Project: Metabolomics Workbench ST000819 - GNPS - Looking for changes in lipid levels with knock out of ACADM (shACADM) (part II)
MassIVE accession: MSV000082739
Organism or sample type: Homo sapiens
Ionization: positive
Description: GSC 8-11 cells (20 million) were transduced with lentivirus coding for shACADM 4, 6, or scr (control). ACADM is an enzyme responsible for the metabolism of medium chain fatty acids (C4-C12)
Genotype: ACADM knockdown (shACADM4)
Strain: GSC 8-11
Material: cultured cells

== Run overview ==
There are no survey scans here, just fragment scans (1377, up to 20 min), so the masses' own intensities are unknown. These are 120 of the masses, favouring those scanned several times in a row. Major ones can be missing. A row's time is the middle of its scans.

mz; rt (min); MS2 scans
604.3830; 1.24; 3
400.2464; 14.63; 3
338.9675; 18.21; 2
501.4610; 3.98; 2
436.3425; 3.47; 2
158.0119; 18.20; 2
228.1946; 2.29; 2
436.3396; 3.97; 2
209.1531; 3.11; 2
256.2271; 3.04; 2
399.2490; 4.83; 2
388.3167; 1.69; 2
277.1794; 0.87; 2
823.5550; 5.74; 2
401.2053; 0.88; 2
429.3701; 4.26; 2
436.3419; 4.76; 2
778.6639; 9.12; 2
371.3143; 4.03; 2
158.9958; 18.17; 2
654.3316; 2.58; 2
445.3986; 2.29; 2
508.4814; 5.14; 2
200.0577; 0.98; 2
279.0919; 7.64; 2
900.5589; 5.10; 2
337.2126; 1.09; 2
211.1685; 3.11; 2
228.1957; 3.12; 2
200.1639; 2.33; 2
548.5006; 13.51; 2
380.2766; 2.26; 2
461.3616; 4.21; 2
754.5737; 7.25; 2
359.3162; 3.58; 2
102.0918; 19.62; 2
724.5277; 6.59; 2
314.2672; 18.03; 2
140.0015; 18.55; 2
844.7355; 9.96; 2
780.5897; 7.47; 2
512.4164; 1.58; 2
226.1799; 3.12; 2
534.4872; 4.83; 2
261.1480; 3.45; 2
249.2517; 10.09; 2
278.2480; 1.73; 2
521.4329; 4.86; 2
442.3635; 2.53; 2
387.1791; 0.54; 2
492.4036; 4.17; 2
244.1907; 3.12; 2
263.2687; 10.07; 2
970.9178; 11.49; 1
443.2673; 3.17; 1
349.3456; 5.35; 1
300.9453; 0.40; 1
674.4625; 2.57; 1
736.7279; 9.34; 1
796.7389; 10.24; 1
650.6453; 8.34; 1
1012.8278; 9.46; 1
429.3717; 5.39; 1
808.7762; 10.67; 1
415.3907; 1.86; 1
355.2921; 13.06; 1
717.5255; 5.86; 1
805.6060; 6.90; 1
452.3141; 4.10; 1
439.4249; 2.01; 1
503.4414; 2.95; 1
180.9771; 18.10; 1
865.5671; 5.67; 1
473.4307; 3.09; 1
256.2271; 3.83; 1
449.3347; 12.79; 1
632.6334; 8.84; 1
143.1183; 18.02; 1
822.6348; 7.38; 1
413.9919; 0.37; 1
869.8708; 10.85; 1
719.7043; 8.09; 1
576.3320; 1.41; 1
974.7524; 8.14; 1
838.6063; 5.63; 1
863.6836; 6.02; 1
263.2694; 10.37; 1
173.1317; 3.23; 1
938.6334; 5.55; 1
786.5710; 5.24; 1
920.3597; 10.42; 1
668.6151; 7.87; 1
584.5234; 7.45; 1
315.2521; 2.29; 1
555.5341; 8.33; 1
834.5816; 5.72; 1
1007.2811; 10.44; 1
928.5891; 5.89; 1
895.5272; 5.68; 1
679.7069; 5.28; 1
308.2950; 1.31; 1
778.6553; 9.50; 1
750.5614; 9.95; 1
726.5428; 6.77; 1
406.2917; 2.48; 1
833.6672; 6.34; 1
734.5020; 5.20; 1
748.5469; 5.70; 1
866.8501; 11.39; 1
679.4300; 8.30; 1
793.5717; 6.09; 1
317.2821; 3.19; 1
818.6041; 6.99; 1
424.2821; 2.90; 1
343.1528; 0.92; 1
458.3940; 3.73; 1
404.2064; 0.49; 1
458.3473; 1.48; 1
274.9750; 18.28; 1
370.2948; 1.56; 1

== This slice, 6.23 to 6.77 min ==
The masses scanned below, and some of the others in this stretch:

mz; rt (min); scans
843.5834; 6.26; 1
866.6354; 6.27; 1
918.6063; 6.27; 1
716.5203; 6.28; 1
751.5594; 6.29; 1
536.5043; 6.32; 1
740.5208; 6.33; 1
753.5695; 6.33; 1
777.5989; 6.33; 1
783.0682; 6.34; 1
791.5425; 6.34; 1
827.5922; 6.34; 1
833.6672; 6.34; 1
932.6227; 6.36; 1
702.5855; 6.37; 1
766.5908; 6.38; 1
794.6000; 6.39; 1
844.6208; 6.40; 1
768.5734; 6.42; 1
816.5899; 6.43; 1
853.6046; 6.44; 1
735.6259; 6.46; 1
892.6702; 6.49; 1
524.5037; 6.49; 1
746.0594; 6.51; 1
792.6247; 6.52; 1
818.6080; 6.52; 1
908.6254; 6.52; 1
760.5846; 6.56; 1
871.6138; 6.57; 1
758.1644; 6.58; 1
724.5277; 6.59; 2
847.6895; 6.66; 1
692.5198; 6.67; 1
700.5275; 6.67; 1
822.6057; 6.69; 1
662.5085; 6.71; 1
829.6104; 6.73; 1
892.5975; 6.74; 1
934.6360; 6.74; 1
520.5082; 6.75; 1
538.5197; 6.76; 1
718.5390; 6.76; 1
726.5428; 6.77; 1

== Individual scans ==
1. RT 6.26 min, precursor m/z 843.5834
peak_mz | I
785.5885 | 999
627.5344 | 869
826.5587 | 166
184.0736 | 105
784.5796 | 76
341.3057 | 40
Ion formula probably C45H84N2O10P+. Another ion of the same compound would help confirm this.
Annotated peaks:
  184.0736 C5H15NO4P+
  826.5587 C45H81NO10P+ loss of NH3

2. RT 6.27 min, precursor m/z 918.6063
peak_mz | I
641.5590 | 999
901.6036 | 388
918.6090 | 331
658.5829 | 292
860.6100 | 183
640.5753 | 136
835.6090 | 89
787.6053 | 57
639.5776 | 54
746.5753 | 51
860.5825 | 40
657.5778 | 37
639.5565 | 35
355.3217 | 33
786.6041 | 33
Ion formula probably C48H89NO13P+.
Annotated peaks:
  640.5753 C39H79NO3P+
  746.5753 C41H80NO10+ loss of C7H9O3P
  901.6036 C48H88NO12P+•
  918.6090 precursor

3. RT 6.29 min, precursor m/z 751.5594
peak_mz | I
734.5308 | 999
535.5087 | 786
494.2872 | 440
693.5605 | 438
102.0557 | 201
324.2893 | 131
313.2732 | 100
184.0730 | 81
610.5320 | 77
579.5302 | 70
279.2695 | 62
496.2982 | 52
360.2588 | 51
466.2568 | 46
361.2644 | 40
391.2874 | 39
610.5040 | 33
Ion formula probably C39H80N2O9P+.
Annotated peaks:
  102.0557 C4H8NO2+
  184.0730 C5H15NO4P+
  279.2695 C19H35O+
  313.2732 C19H37O3+
  324.2893 C20H38NO2+
  466.2568 C21H41NO8P+
  494.2872 C23H45NO8P+
  610.5320 C37H73NO3P+ loss of C2H7NO6
  734.5308 C39H77NO9P+ loss of NH3

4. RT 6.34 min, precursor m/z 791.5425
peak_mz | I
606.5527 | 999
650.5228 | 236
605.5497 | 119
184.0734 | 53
Ion formula probably C45H77NO8P+. What was isolated is the M+1 isotope of that ion.

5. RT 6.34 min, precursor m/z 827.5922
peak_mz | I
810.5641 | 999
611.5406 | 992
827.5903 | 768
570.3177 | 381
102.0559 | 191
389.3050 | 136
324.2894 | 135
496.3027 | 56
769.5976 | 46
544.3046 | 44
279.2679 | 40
Ion formula probably C45H84N2O9P+.
Annotated peaks:
  102.0559 C4H8NO2+
  324.2894 C20H38NO2+
  389.3050 C25H41O3+
  496.3027 C23H47NO8P+
  544.3046 C27H47NO8P+
  570.3177 C29H49NO8P+
  810.5641 C45H81NO9P+ loss of NH3
  827.5903 precursor

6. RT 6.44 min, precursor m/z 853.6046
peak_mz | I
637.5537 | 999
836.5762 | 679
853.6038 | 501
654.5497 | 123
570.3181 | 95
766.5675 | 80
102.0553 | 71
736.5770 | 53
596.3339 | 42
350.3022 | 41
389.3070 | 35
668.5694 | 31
Precursor loses NH3 to 836.5762. By mass alone: 102.0553 C4H8NO2+. No confident formula. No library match.

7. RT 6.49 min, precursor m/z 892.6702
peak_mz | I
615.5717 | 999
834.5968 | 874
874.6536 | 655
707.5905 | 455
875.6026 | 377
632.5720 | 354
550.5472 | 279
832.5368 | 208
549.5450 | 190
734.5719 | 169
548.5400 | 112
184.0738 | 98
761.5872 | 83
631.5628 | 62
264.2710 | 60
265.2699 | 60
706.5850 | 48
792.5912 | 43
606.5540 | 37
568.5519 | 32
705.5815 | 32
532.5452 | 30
Ion formula probably C48H94NO13+.

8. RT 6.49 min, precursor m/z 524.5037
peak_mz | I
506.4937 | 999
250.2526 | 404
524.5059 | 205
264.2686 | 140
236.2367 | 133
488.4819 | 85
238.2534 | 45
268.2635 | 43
Tentatively the lipid Cer 33:1;O2 (C33H65NO3, [M+H]+).
Annotated peaks:
  236.2367 C16H30N+
  238.2534 C16H32N+
  250.2526 C17H32N+
  264.2686 C18H34N+
  268.2635 C17H34NO+
  488.4819 C33H62NO+ loss of 2 H2O
  506.4937 C33H64NO2+ loss of H2O
  524.5059 precursor

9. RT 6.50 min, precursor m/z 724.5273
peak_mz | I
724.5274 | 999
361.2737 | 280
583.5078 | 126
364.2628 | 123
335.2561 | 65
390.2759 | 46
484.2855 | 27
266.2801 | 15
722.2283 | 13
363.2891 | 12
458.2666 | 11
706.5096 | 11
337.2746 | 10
Tentatively the lipid PE O-36:5 (C41H74NO7P, [M+H]+).
Annotated peaks:
  335.2561 C21H35O3+
  361.2737 C23H37O3+
  363.2891 C23H39O3+
  390.2759 C20H41NO4P+
  583.5078 C39H67O3+ loss of C2H8NO4P
  724.5274 precursor

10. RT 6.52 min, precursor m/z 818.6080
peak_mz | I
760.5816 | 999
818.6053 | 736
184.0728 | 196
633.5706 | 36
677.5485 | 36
Ion formula probably C48H85NO7P+. A better scan would help confirm this.

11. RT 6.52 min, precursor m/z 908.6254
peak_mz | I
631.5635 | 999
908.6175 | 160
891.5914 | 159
Likely formula C47H87O13P ([M+NH4]+, ion C47H91NO13P+). Likely class: Glycerophospholipids.
Annotated peaks:
  631.5635 C41H75O4+
  891.5914 C47H88O13P+ loss of NH3
  908.6175 precursor

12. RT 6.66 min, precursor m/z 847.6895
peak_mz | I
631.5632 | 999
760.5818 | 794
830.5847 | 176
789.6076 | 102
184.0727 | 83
Ion formula probably C47H96N2O8P+.

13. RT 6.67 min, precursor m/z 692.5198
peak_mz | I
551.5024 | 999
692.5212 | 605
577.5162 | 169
Tentatively the lipid PE 32:0 (C37H74NO8P, [M+H]+).
Annotated peaks:
  551.5024 C35H67O4+ loss of C2H8NO4P
  692.5212 precursor

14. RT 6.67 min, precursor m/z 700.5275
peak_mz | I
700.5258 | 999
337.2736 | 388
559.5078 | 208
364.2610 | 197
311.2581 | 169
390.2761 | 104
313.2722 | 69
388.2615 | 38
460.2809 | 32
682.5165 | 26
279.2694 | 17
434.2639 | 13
Tentatively the lipid PE O-34:3 (C39H74NO7P, [M+H]+).
Annotated peaks:
  279.2694 C19H35O+
  311.2581 C19H35O3+
  313.2722 C19H37O3+
  337.2736 C21H37O3+
  388.2615 C20H39NO4P+
  390.2761 C20H41NO4P+
  460.2809 C23H43NO6P+
  559.5078 C37H67O3+ loss of C2H8NO4P
  682.5165 C39H73NO6P+ loss of H2O
  700.5258 precursor

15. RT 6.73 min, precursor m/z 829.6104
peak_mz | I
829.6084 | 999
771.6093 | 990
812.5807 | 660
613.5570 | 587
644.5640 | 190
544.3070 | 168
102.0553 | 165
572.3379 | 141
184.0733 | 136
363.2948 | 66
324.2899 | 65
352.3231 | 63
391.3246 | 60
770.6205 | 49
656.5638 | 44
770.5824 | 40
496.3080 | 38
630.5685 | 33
Precursor loses NH3 to 812.5807. By mass alone: 102.0553 C4H8NO2+. No confident formula. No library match.

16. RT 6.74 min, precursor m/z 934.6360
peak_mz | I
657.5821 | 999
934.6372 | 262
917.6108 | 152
Tentatively the lipid PI 40:3 (C49H89O13P, [M+NH4]+).
Annotated peaks:
  657.5821 C43H77O4+
  917.6108 C49H90O13P+ loss of NH3
  934.6372 precursor

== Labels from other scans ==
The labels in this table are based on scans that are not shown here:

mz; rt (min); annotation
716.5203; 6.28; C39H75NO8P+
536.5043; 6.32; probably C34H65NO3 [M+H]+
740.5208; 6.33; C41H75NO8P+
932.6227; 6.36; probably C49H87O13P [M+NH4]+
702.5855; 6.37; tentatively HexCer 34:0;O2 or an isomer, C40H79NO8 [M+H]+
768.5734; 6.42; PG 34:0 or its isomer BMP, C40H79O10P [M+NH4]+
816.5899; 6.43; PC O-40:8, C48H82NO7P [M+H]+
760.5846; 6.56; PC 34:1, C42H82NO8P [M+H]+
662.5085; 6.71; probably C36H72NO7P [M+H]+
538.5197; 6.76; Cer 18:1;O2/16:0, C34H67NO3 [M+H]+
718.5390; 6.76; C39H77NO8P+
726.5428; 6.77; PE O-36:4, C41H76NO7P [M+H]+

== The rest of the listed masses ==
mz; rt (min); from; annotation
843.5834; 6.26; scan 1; tentatively C45H84N2O10P+
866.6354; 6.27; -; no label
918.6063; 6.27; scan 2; tentatively C48H89NO13P+
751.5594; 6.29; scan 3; tentatively C39H80N2O9P+
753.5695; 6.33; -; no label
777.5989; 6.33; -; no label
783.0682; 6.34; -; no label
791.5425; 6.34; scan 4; perhaps an isotope peak of C45H77NO8P+
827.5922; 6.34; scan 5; tentatively C45H84N2O9P+
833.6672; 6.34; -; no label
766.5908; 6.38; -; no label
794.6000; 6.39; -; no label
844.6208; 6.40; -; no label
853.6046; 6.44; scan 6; no label
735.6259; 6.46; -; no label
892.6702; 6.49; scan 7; tentatively C48H94NO13+
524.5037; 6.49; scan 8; tentatively Cer 33:1;O2, C33H65NO3 [M+H]+
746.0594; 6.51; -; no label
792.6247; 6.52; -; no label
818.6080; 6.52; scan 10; tentatively C48H85NO7P+
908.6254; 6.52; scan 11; probably C47H87O13P [M+NH4]+
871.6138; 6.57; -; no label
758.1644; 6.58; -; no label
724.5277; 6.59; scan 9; tentatively PE O-36:5, C41H74NO7P [M+H]+
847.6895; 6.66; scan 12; tentatively C47H96N2O8P+
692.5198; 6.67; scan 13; tentatively PE 32:0, C37H74NO8P [M+H]+
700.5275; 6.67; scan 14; tentatively PE O-34:3, C39H74NO7P [M+H]+
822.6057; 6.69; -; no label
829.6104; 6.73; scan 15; no label
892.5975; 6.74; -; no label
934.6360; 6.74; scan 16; tentatively PI 40:3, C49H89O13P [M+NH4]+
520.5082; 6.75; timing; probably [M+H-H2O]+ of the molecule that gives 538.5197 (Cer 18:1;O2/16:0)

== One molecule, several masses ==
- At 6.76 min, 2 masses probably come from one molecule, Cer 18:1;O2/16:0 (C34H67NO3): 538.5197 [M+H]+ and 520.5082 [M+H-H2O]+.